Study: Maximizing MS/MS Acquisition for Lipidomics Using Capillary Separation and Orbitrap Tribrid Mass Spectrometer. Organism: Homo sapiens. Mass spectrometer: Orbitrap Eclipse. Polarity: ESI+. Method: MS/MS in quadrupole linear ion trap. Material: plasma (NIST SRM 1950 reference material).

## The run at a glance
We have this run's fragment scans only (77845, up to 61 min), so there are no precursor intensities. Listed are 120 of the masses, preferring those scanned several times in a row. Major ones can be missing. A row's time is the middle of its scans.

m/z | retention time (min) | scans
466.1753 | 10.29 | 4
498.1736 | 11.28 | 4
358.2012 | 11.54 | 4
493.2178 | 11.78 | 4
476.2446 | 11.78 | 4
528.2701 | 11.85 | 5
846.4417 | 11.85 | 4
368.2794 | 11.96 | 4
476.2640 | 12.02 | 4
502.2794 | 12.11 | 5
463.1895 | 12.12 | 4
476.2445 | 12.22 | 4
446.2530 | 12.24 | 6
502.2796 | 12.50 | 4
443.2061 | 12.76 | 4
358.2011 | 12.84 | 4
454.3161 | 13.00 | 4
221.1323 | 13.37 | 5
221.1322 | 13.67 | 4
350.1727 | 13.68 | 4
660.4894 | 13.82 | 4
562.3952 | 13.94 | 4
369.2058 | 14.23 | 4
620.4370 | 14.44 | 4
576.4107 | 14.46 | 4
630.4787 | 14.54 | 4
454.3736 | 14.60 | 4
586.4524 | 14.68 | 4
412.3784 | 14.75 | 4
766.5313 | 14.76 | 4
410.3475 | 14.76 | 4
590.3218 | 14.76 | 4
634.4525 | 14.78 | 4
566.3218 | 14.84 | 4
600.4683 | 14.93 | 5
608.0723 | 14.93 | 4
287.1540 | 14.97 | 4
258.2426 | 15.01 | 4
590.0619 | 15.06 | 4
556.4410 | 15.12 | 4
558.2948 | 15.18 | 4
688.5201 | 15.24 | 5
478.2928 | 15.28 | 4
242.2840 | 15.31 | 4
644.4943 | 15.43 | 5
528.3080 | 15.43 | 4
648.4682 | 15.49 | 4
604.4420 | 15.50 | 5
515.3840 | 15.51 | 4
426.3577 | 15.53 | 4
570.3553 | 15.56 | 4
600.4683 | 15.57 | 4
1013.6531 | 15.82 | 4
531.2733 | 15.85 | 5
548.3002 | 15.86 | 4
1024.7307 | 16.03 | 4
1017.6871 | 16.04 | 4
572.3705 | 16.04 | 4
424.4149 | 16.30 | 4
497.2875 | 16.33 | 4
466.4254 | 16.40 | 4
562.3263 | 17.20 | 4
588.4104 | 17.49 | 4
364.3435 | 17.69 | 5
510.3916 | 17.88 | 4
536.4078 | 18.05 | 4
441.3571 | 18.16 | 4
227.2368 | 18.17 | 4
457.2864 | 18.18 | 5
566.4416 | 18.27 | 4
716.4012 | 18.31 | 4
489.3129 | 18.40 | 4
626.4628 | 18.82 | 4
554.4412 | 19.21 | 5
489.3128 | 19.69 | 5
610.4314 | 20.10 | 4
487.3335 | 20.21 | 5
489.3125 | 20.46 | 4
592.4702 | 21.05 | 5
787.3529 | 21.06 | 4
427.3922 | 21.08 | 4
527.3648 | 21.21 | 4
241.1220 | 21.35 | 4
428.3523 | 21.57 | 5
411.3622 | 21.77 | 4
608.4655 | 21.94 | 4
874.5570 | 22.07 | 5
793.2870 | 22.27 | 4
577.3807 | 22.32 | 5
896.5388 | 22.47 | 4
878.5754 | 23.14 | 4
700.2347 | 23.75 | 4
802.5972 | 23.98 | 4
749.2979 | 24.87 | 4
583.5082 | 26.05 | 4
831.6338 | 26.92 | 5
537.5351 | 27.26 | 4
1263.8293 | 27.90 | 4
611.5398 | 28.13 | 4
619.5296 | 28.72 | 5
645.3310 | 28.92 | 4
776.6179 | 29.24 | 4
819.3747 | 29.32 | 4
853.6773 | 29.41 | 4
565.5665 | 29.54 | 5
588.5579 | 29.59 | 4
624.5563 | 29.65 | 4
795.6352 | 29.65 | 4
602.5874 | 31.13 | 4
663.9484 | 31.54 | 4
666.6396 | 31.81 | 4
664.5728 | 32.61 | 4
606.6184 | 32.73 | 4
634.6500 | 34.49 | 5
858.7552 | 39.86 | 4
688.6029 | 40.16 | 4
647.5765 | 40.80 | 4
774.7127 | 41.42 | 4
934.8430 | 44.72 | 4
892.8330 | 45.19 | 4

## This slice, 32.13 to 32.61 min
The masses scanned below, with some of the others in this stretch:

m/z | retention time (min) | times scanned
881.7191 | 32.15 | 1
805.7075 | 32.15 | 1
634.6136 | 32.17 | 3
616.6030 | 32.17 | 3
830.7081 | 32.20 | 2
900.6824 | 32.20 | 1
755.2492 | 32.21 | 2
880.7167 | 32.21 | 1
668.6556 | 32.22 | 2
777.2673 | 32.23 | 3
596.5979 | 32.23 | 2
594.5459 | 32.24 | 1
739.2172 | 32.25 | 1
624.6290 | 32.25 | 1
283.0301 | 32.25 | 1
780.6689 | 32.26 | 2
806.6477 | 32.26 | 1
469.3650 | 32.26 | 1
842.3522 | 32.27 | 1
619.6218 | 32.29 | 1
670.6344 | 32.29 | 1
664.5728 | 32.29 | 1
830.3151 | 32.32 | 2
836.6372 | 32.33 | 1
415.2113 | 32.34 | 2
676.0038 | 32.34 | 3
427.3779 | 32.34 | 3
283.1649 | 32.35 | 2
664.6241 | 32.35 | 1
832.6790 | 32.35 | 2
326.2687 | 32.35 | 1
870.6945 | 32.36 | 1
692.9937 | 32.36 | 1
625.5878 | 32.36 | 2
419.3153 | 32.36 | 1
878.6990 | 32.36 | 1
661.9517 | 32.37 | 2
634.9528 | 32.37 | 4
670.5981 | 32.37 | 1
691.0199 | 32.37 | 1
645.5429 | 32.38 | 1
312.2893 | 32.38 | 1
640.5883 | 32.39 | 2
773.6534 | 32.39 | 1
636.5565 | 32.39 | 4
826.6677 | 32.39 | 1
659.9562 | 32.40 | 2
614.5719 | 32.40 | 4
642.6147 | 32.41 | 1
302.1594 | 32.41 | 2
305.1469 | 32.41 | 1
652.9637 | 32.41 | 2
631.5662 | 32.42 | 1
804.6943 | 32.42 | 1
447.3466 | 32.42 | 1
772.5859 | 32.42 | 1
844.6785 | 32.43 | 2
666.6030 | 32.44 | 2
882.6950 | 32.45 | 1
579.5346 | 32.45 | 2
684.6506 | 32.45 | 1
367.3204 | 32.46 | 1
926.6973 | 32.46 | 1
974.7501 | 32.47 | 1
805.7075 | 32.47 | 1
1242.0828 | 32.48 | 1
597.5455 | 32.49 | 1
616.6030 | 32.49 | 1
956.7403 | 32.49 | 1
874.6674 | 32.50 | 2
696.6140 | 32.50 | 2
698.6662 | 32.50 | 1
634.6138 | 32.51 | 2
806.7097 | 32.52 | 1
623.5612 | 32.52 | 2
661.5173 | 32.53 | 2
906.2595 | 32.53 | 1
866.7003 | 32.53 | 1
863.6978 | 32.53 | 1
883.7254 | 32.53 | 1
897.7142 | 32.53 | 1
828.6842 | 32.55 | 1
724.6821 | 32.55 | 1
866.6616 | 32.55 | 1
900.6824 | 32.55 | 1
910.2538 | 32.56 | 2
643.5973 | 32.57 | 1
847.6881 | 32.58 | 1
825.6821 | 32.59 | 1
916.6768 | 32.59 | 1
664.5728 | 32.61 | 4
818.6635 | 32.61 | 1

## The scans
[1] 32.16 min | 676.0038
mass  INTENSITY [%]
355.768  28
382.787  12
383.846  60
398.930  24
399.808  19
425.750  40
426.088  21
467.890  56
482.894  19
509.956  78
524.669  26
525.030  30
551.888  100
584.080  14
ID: Reads as inorganic or metal-containing ion. Estimated probability 0.65.

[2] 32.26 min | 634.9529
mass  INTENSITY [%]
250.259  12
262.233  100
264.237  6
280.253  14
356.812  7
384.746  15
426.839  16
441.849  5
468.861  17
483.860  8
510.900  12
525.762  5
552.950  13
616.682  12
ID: Reads as inorganic or metal-containing ion. Estimated probability 0.65.

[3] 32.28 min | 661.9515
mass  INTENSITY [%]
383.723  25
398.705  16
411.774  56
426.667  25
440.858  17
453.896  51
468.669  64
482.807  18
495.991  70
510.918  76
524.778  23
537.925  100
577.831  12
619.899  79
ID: Reads as inorganic or metal-containing ion. Estimated probability 0.65.

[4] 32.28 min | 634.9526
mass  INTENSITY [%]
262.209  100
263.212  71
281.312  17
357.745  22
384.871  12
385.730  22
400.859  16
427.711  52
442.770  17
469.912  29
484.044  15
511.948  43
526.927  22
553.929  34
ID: Reads as inorganic or metal-containing ion. Estimated probability 0.65.

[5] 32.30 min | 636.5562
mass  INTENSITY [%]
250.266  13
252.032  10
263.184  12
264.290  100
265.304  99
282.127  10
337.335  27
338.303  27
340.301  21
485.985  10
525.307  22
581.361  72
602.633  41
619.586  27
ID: Ion formula probably C39H74NO5+. Much of the strong signal is not assigned to this ion.

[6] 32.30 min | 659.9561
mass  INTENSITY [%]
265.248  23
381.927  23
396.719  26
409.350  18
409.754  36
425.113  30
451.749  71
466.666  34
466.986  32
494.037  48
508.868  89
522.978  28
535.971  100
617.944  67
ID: Reads as inorganic or metal-containing ion. Estimated probability 0.65.

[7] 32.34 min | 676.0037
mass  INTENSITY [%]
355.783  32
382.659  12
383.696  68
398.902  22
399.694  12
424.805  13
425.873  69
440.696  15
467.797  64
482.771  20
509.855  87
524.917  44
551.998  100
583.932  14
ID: Reads as inorganic or metal-containing ion. Estimated probability 0.65.

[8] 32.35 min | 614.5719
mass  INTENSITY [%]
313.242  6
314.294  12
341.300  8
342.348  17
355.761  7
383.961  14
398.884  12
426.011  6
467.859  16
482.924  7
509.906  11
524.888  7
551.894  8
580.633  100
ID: Ion formula probably C37H76NO5+. Much of the strong signal is not assigned to this ion.

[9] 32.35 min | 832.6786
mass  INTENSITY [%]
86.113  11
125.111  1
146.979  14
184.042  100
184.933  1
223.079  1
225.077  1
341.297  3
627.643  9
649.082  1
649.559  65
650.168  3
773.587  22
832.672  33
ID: Ion formula probably C47H95NO8P+. This scan alone may not settle the call.

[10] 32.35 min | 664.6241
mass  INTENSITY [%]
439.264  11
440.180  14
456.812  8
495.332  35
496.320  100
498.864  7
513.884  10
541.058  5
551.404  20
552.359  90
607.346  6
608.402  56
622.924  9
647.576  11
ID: Ion formula probably C42H82NO4+. This ion alone may not settle the call. Much of the strong signal is not assigned to this ion.

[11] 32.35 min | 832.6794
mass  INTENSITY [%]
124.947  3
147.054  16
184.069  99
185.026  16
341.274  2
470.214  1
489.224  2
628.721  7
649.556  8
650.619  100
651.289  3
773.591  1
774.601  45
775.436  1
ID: Ion C47H95NO8P+, likely [M+H]+ of C47H94NO8P; structure open. Estimated probability 0.79.
Peak assignments: m/z 774.601 C43H85NO8P+ (C4H10 lost)

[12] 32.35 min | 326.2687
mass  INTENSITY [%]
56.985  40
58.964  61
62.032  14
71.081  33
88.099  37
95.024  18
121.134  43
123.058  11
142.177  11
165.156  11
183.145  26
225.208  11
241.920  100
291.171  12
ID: Ion formula probably C19H36NO3+. Much of the strong signal is not assigned to this ion.

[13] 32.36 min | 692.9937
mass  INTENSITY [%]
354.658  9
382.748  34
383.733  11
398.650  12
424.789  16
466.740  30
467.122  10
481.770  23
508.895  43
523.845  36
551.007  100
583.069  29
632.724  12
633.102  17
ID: Reads as inorganic or metal-containing ion. Estimated probability 0.65.

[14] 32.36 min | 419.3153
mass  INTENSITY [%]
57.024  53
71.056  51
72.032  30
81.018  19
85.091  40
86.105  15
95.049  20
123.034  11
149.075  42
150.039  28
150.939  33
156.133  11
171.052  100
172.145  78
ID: Ion formula probably C26H43O4+. Much of the strong signal is not assigned to this ion.

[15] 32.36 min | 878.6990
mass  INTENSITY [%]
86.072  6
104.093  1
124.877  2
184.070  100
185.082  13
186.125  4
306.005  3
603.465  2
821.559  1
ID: Ion formula probably C52H97NO7P+.

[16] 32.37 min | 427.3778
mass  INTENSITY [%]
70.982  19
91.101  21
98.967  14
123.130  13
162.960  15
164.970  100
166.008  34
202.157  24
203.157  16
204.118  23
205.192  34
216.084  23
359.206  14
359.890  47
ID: The ion is C26H51O4+. This scan alone may not settle the call. Much of the strong signal is not assigned to this ion.

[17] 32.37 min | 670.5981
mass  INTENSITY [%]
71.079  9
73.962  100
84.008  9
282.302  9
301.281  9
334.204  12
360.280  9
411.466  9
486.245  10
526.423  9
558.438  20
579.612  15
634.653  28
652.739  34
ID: Ion formula probably C40H80NO6+.

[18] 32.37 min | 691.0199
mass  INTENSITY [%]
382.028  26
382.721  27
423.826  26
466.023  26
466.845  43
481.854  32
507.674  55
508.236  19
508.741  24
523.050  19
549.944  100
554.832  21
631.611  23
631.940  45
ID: Reads as inorganic or metal-containing ion. Estimated probability 0.65.

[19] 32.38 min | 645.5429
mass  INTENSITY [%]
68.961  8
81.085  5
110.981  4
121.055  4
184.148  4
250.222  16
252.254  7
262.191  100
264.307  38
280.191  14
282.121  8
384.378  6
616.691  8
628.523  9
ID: Ion formula probably C39H74NaO5+.
Peak assignments: m/z 262.191 C17H26O2+•

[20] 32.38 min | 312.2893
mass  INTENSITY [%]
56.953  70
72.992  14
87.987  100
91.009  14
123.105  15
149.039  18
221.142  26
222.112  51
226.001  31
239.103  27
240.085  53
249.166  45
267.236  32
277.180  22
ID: Ion formula probably C19H38NO2+.

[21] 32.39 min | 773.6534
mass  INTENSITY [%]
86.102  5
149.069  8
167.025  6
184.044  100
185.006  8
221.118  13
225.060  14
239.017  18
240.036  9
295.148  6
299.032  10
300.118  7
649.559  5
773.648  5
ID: A weak lead: PE-Cer 42:1;O2, C44H89N2O6P, [M+H]+. Estimated probability 0.57.

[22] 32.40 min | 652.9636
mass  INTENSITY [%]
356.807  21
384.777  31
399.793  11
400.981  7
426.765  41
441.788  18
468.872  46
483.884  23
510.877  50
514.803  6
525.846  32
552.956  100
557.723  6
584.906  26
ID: Reads as inorganic or metal-containing ion. Estimated probability 0.65.

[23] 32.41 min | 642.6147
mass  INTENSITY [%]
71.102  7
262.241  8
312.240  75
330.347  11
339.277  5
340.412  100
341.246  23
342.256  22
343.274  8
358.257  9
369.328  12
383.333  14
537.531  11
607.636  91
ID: Ion formula probably C38H80N3O4+. This ion alone may not settle the call.

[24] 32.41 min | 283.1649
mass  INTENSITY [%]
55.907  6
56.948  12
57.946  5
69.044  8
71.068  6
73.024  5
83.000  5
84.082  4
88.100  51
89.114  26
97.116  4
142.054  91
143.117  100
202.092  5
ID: Ion formula probably C14H23N2O4+. This scan alone may not settle the call. Estimated probability 0.72.
Peak assignments: m/z 143.117 C7H15N2O+ | m/z 69.044 C3H5N2+
Candidates for C7H11NO2 [2M+H]+, with the chance of each: 1-morpholin-4-ylprop-2-en-1-one, C=CC(=O)N1CCOCC1 0.24 | other 0.76

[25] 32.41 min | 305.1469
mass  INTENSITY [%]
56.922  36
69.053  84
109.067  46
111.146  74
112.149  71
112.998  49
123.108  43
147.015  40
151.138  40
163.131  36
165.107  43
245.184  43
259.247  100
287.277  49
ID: Ion formula probably C14H22N2NaO4+. This ion alone may not settle the call. Much of the strong signal is not assigned to this ion.

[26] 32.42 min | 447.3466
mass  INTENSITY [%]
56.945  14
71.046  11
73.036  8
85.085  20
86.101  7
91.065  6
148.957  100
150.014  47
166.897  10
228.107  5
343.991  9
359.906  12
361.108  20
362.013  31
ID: Ion formula probably C28H47O4+. Much of the strong signal is not assigned to this ion.

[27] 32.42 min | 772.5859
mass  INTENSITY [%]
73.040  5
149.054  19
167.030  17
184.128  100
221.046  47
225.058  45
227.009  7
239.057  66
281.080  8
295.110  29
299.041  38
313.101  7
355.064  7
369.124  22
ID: Ion formula probably C43H83NO8P+. This scan alone may not settle the call.

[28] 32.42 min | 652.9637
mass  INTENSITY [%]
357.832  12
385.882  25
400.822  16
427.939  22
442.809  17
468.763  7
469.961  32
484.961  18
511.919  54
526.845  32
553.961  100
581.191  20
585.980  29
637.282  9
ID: Reads as inorganic or metal-containing ion. Estimated probability 0.65.

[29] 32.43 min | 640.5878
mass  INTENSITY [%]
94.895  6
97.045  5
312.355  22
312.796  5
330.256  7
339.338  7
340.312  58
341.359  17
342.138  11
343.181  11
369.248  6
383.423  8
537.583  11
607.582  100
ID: Ion formula probably C39H78NO5+. Much of the strong signal is not assigned to this ion.

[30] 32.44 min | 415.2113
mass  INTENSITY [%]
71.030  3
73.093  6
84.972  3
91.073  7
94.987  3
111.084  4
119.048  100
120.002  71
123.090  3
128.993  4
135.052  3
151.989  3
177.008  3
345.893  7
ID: Ion formula probably C24H31O6+. Estimated probability 0.57.
Peak assignments: m/z 119.048 C8H7O+

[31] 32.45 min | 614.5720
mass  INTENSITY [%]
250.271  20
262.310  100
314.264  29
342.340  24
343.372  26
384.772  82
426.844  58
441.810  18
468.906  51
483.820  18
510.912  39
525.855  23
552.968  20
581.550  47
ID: Ion formula probably C37H76NO5+. Much of the strong signal is not assigned to this ion.

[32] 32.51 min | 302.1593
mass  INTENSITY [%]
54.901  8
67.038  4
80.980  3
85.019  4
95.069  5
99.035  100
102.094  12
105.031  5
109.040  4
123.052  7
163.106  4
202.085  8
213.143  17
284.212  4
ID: Ion formula probably C14H24NO6+. This scan alone may not settle the call. Much of the strong signal is not assigned to this ion.

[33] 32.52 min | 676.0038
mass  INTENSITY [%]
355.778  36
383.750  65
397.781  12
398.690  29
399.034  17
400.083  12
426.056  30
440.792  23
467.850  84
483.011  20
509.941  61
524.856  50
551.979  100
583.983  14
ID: Reads as inorganic or metal-containing ion. Estimated probability 0.65.

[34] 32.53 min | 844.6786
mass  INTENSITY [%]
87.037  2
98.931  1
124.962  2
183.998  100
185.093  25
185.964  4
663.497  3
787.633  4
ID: Ion formula probably C48H95NO8P+. Much of the strong signal is not assigned to this ion.

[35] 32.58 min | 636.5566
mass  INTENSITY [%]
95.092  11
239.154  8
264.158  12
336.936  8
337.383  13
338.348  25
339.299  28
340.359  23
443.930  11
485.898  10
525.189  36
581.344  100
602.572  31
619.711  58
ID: Ion formula probably C39H74NO5+. Much of the strong signal is not assigned to this ion.

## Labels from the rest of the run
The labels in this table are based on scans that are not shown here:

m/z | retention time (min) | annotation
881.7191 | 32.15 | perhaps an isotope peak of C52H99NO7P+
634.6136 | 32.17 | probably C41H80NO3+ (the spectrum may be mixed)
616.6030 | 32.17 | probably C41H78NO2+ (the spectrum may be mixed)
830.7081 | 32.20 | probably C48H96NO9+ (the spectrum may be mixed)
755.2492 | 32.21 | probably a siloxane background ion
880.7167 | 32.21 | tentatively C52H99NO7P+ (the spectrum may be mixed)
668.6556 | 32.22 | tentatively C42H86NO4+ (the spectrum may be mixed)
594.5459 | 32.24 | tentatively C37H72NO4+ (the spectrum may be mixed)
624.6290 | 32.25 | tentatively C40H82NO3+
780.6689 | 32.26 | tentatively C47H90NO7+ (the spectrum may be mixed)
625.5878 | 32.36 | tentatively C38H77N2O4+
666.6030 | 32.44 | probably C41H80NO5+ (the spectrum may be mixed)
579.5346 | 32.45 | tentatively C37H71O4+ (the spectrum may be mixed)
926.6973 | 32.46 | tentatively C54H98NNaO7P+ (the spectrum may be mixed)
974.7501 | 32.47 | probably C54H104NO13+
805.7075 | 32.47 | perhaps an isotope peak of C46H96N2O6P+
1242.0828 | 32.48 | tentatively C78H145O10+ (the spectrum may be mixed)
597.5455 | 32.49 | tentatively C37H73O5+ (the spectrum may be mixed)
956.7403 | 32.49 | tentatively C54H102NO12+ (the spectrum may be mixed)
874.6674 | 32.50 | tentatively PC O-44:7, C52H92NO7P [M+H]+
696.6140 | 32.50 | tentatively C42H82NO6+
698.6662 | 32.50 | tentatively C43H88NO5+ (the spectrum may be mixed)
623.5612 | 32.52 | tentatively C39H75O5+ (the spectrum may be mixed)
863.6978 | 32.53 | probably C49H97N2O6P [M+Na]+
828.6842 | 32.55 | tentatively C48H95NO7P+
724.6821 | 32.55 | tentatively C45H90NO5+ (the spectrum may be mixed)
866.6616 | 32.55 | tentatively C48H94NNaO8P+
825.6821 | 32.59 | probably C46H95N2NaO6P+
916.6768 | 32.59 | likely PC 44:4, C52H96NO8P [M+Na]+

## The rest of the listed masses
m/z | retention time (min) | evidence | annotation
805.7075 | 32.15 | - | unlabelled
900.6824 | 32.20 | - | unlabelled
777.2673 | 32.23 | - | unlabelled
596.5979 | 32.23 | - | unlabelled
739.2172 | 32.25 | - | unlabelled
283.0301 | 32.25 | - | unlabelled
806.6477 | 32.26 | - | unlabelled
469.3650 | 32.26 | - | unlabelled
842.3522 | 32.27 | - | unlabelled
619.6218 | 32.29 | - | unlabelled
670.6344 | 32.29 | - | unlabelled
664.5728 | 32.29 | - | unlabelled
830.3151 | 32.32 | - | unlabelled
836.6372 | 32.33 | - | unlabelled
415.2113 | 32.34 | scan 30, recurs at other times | tentatively C24H31O6+ (perhaps background, or a peak's tail)
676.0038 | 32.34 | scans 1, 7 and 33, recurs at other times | probably an inorganic or metal-containing ion (perhaps background, or a peak's tail)
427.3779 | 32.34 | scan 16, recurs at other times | probably C26H51O4+ (the spectrum may be mixed) (perhaps background, or a peak's tail)
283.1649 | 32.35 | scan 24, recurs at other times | tentatively C14H23N2O4+ (perhaps background, or a peak's tail)
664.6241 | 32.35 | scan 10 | tentatively C42H82NO4+ (the spectrum may be mixed)
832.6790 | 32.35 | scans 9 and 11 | probably C47H94NO8P [M+H]+
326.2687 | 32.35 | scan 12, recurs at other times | tentatively C19H36NO3+ (the spectrum may be mixed) (perhaps background, or a peak's tail)
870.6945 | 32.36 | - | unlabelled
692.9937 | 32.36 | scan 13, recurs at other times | probably an inorganic or metal-containing ion (perhaps background, or a peak's tail)
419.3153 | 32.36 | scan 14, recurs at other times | tentatively C26H43O4+ (the spectrum may be mixed) (perhaps background, or a peak's tail)
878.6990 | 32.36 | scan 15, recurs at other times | tentatively C52H97NO7P+ (perhaps background, or a peak's tail)
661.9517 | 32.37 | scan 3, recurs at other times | probably an inorganic or metal-containing ion (perhaps background, or a peak's tail)
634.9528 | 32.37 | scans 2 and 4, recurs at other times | probably an inorganic or metal-containing ion (perhaps background, or a peak's tail)
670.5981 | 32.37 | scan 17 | tentatively C40H80NO6+
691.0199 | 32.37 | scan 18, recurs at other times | probably an inorganic or metal-containing ion (perhaps background, or a peak's tail)
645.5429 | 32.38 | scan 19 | tentatively C39H74NaO5+
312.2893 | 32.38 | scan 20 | tentatively C19H38NO2+
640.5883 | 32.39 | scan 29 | tentatively C39H78NO5+ (the spectrum may be mixed)
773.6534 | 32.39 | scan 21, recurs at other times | tentatively PE-Cer 42:1;O2, C44H89N2O6P [M+H]+ (perhaps background, or a peak's tail)
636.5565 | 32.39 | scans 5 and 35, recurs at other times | tentatively C39H74NO5+ (the spectrum may be mixed) (perhaps background, or a peak's tail)
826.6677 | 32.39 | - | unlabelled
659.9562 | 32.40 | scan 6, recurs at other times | probably an inorganic or metal-containing ion (perhaps background, or a peak's tail)
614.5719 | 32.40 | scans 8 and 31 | tentatively C37H76NO5+ (the spectrum may be mixed)
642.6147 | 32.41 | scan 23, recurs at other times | tentatively C38H80N3O4+ (perhaps background, or a peak's tail)
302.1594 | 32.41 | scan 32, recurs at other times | tentatively C14H24NO6+ (the spectrum may be mixed) (perhaps background, or a peak's tail)
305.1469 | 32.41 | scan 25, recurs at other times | tentatively C14H22N2NaO4+ (the spectrum may be mixed) (perhaps background, or a peak's tail)
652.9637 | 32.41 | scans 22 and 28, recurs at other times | probably an inorganic or metal-containing ion (perhaps background, or a peak's tail)
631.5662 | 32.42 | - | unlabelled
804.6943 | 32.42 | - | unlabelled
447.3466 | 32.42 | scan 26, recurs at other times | tentatively C28H47O4+ (the spectrum may be mixed) (perhaps background, or a peak's tail)
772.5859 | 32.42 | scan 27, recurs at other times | tentatively C43H83NO8P+ (perhaps background, or a peak's tail)
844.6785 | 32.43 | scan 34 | tentatively C48H95NO8P+ (the spectrum may be mixed)
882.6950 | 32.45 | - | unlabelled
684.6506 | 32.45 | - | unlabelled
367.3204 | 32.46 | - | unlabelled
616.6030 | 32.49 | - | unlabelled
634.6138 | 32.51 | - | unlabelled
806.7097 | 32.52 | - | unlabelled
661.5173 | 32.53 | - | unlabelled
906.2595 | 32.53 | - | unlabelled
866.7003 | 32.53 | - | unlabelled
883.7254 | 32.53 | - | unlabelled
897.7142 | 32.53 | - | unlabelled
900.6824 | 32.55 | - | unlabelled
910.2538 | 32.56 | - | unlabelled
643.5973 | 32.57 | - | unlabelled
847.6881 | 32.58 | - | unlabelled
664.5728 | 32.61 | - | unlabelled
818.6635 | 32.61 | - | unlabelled